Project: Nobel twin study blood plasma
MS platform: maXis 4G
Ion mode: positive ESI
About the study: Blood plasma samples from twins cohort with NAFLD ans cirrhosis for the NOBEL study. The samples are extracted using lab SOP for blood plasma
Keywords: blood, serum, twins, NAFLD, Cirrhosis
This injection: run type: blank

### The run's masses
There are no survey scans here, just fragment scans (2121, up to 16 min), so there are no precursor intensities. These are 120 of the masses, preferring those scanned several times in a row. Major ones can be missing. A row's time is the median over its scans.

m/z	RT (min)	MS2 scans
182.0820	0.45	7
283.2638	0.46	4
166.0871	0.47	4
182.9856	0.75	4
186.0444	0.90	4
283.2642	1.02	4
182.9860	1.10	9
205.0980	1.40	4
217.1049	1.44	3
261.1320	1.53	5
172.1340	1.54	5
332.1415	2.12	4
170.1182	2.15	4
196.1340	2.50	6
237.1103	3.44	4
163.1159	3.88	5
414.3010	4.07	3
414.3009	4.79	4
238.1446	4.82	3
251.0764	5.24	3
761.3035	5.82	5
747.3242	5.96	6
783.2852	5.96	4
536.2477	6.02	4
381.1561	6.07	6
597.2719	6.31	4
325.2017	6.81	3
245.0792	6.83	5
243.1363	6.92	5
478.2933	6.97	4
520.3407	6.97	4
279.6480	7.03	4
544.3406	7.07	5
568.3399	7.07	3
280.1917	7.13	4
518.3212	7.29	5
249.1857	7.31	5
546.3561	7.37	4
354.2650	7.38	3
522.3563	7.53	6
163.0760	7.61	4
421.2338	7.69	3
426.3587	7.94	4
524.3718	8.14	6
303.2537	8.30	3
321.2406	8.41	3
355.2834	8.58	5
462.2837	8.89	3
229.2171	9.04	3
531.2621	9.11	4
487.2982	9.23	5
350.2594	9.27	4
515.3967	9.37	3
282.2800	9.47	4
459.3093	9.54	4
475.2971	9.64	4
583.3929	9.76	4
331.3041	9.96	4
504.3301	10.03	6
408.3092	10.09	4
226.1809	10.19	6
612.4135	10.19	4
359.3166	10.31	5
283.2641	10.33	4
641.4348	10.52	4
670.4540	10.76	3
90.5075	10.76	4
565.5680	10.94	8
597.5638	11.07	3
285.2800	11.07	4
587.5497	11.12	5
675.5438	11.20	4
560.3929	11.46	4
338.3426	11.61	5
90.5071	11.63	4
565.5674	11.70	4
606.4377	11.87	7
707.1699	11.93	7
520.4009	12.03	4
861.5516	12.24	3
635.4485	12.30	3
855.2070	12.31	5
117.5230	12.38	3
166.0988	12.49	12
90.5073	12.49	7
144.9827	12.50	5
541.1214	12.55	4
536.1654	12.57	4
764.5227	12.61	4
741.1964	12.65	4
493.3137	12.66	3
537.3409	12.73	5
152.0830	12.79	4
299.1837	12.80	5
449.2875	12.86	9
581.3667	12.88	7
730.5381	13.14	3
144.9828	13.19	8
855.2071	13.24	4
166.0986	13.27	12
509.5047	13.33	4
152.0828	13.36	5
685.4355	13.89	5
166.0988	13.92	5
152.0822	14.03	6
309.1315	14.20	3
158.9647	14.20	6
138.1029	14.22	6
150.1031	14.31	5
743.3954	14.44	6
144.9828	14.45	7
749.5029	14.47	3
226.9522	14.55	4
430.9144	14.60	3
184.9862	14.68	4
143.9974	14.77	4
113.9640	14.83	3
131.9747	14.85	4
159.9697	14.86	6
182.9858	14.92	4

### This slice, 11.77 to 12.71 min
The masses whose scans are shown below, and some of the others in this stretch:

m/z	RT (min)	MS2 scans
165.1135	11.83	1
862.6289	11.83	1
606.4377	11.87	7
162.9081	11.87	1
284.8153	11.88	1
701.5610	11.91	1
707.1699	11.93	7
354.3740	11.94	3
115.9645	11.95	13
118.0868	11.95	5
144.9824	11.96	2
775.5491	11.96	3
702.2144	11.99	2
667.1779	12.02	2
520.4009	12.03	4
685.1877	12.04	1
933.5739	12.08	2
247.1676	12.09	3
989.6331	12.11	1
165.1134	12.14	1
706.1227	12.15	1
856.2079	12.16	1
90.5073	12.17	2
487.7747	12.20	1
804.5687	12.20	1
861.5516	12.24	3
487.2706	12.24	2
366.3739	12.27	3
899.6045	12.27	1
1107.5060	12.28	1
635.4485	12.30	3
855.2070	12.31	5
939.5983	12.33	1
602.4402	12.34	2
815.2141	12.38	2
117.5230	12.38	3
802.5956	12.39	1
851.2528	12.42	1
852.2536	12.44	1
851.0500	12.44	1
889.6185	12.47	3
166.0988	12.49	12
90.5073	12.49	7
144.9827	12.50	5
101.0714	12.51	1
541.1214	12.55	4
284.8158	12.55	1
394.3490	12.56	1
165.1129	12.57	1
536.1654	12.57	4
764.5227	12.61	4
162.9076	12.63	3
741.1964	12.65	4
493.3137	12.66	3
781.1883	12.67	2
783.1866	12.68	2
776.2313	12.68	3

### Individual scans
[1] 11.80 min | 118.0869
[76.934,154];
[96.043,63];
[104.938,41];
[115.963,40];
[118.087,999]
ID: The ion is C5H12NO2+. This scan alone may not settle the call.

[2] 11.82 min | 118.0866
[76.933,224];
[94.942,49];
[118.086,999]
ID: The ion is C5H12NO2+. This scan alone may not settle the call.

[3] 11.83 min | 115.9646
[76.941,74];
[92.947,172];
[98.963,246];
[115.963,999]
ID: Reads as inorganic or metal-containing ion. This scan alone may not settle the call.

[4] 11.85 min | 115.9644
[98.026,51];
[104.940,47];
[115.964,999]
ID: Reads as inorganic or metal-containing ion. This scan alone may not settle the call.

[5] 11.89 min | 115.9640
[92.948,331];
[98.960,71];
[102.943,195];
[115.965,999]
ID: Reads as inorganic or metal-containing ion. This scan alone may not settle the call.

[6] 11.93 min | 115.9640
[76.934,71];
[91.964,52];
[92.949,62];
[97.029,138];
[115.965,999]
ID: Reads as inorganic or metal-containing ion.

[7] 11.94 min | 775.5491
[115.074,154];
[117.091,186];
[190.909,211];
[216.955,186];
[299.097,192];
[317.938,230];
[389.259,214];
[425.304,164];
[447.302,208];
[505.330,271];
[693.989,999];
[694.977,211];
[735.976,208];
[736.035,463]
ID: Not annotated.

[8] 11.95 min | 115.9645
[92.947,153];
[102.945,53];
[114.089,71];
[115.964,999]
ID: Reads as inorganic or metal-containing ion. This scan alone may not settle the call.

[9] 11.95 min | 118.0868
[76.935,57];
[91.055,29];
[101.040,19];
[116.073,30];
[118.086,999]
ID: Tentative composition C5H12NO2+. This scan alone may not settle the call.

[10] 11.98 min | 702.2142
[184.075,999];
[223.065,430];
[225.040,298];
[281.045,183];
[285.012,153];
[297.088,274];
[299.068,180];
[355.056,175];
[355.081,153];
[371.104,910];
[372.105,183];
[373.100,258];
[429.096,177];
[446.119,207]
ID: Reads as siloxane background ion. This scan alone may not settle the call.

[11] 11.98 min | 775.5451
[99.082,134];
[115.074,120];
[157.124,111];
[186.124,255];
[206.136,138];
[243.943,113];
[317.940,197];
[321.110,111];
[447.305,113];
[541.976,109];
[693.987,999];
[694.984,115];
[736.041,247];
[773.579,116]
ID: Tentative composition C45H77NO7P+. What was isolated is the M+1 isotope of that ion.

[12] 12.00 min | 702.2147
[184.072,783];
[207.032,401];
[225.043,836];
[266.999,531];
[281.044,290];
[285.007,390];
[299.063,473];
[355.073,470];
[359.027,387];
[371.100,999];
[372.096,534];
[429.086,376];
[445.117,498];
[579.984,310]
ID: Reads as siloxane background ion. This scan alone may not settle the call.

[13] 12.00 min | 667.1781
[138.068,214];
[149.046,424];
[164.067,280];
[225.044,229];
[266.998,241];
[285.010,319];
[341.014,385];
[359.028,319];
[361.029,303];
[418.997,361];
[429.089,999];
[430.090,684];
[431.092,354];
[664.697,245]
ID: Reads as siloxane background ion. This scan alone may not settle the call.

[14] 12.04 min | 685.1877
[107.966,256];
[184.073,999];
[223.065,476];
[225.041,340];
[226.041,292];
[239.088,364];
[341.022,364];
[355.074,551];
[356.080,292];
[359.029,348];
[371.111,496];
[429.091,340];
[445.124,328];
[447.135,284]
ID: Reads as siloxane background ion. This scan alone may not settle the call.

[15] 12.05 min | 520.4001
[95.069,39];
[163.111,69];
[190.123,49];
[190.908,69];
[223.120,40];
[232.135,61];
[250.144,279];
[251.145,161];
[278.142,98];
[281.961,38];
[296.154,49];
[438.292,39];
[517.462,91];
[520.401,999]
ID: Tentative composition C31H54NO5+.

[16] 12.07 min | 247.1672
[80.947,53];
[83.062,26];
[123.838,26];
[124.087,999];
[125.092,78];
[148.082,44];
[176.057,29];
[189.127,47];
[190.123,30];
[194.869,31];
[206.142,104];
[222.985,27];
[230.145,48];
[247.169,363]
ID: The ion is C12H19N6+. This scan alone may not settle the call.
Peak assignments: 124.087 = C6H10N3+ | 206.142 = C10H16N5+ | 247.169 = precursor

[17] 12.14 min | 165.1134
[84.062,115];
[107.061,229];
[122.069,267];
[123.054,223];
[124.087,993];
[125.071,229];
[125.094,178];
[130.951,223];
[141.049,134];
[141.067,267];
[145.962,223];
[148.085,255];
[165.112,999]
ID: Fragments with one fitting formula: 124.087 C6H10N3+, 107.061 C6H7N2+. Ranked ion formulas (unconfirmed): C8H13N4+, score 0.40.

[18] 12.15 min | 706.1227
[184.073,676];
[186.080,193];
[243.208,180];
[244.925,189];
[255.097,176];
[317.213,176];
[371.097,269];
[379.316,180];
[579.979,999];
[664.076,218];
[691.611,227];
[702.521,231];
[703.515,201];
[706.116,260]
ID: Neutral losses: C3H6 to 664.076.

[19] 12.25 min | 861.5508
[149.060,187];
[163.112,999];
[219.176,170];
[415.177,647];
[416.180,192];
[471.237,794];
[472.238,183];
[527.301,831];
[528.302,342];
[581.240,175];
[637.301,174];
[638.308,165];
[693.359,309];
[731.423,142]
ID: Tentative composition C45H82O13P+. This ion alone may not settle the call.
Peak assignments: 149.060 = C9H9O2+ | 163.112 = C11H15O+ | 219.176 = C15H23O+ | 415.177 = C23H27O7+ | 527.301 = C24H48O10P+ | 581.240 = C25H42O13P+ | 637.301 = C29H50O13P+ | 638.308 = C29H51O13P+•

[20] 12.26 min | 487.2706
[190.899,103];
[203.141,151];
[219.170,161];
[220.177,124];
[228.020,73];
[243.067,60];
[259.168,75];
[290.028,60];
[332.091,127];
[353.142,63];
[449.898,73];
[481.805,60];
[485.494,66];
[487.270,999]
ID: Tentative composition C29H35N4O3+.

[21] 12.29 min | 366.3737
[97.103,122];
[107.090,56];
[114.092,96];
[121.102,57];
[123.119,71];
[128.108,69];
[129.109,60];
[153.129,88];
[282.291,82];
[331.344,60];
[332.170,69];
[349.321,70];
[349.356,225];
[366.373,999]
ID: The ion is C24H48NO+. This scan alone may not settle the call.

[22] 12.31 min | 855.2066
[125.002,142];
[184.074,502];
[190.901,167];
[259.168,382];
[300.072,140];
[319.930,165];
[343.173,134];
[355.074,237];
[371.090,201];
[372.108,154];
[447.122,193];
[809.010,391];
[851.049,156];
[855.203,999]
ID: Not annotated.

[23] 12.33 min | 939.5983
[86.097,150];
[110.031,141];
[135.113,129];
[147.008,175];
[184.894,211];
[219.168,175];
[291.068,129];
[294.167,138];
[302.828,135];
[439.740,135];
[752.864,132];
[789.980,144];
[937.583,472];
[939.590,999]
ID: Fragments with one fitting formula: 135.113 C5H15N2O2+, 86.097 C5H12N+. Possible markers: 86.097 (leucine or isoleucine immonium).

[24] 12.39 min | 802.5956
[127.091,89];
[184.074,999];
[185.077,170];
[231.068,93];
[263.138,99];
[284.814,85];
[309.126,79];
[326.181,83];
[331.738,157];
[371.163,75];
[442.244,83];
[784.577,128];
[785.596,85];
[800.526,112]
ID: Likely the lipid PC 36:2;O (C44H84NO9P, [M+H]+).
Peak assignments: 184.074 = C5H15NO4P+ | 309.126 = C16H22O4P+ | 371.163 = C18H28O6P+

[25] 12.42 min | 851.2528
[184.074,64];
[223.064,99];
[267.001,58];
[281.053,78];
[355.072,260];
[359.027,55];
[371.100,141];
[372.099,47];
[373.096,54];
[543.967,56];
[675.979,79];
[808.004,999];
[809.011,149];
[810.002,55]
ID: Reads as siloxane background ion.

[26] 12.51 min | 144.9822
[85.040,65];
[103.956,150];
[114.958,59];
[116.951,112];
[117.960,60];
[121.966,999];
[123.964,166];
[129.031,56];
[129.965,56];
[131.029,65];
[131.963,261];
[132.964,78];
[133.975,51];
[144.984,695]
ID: Reads as inorganic or metal-containing ion.

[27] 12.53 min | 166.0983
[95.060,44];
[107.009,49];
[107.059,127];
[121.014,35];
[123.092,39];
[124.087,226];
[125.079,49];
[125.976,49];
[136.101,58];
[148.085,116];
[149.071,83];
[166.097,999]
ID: Tentative composition C8H12N3O+. This scan alone may not settle the call.

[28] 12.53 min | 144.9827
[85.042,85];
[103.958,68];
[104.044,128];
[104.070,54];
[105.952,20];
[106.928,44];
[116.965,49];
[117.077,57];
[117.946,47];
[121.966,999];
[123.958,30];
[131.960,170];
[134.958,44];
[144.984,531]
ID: Reads as inorganic or metal-containing ion.

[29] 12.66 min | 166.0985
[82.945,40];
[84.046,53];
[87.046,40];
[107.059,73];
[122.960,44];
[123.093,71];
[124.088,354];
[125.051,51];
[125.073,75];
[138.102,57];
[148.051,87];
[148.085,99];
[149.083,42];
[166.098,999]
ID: Tentative composition C8H12N3O+. This scan alone may not settle the call.

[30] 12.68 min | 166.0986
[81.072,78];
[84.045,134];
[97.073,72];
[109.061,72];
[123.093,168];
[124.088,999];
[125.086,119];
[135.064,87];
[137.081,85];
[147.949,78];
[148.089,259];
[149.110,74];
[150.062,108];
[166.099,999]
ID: Neutral losses: H2O to 148.089, C2H2O to 124.088, HNCO to 123.093. Fragments with one fitting formula: 84.045 C4H6NO+.

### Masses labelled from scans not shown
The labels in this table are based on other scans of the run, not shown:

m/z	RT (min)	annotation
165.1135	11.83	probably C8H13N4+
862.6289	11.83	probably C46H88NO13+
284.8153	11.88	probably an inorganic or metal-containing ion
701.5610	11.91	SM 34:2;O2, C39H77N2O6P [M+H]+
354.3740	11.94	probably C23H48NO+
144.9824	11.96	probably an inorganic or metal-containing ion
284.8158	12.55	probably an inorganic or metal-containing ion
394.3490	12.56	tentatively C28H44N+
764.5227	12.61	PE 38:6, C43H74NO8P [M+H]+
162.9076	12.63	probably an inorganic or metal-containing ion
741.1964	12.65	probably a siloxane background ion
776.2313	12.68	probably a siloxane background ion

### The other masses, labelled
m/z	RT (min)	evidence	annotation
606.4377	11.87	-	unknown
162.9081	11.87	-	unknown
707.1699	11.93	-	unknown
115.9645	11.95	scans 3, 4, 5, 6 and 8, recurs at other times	probably an inorganic or metal-containing ion (perhaps background, or a peak's tail)
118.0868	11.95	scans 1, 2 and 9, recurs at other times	probably C5H12NO2+ (perhaps background, or a peak's tail)
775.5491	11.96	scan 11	perhaps an isotope peak of C45H77NO7P+
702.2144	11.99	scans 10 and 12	probably a siloxane background ion
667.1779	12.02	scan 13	probably a siloxane background ion
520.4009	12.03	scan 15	tentatively C31H54NO5+
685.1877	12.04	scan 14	probably a siloxane background ion
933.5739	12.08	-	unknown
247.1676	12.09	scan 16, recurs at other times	probably C12H19N6+ (perhaps background, or a peak's tail)
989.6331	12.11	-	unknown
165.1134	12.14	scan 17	unknown
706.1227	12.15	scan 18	unknown
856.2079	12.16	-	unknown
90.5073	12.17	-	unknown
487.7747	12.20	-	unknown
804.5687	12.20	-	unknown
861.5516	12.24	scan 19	tentatively C45H82O13P+
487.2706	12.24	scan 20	tentatively C29H35N4O3+
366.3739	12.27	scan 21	probably C24H48NO+
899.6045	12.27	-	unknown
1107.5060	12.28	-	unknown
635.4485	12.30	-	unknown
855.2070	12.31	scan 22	unknown
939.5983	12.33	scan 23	unknown
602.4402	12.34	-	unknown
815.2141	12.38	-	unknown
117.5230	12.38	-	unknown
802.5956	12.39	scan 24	likely PC 36:2;O, C44H84NO9P [M+H]+
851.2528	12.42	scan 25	probably a siloxane background ion
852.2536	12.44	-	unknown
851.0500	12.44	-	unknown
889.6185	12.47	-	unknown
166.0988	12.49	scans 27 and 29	tentatively C8H12N3O+
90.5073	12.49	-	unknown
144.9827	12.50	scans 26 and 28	probably an inorganic or metal-containing ion
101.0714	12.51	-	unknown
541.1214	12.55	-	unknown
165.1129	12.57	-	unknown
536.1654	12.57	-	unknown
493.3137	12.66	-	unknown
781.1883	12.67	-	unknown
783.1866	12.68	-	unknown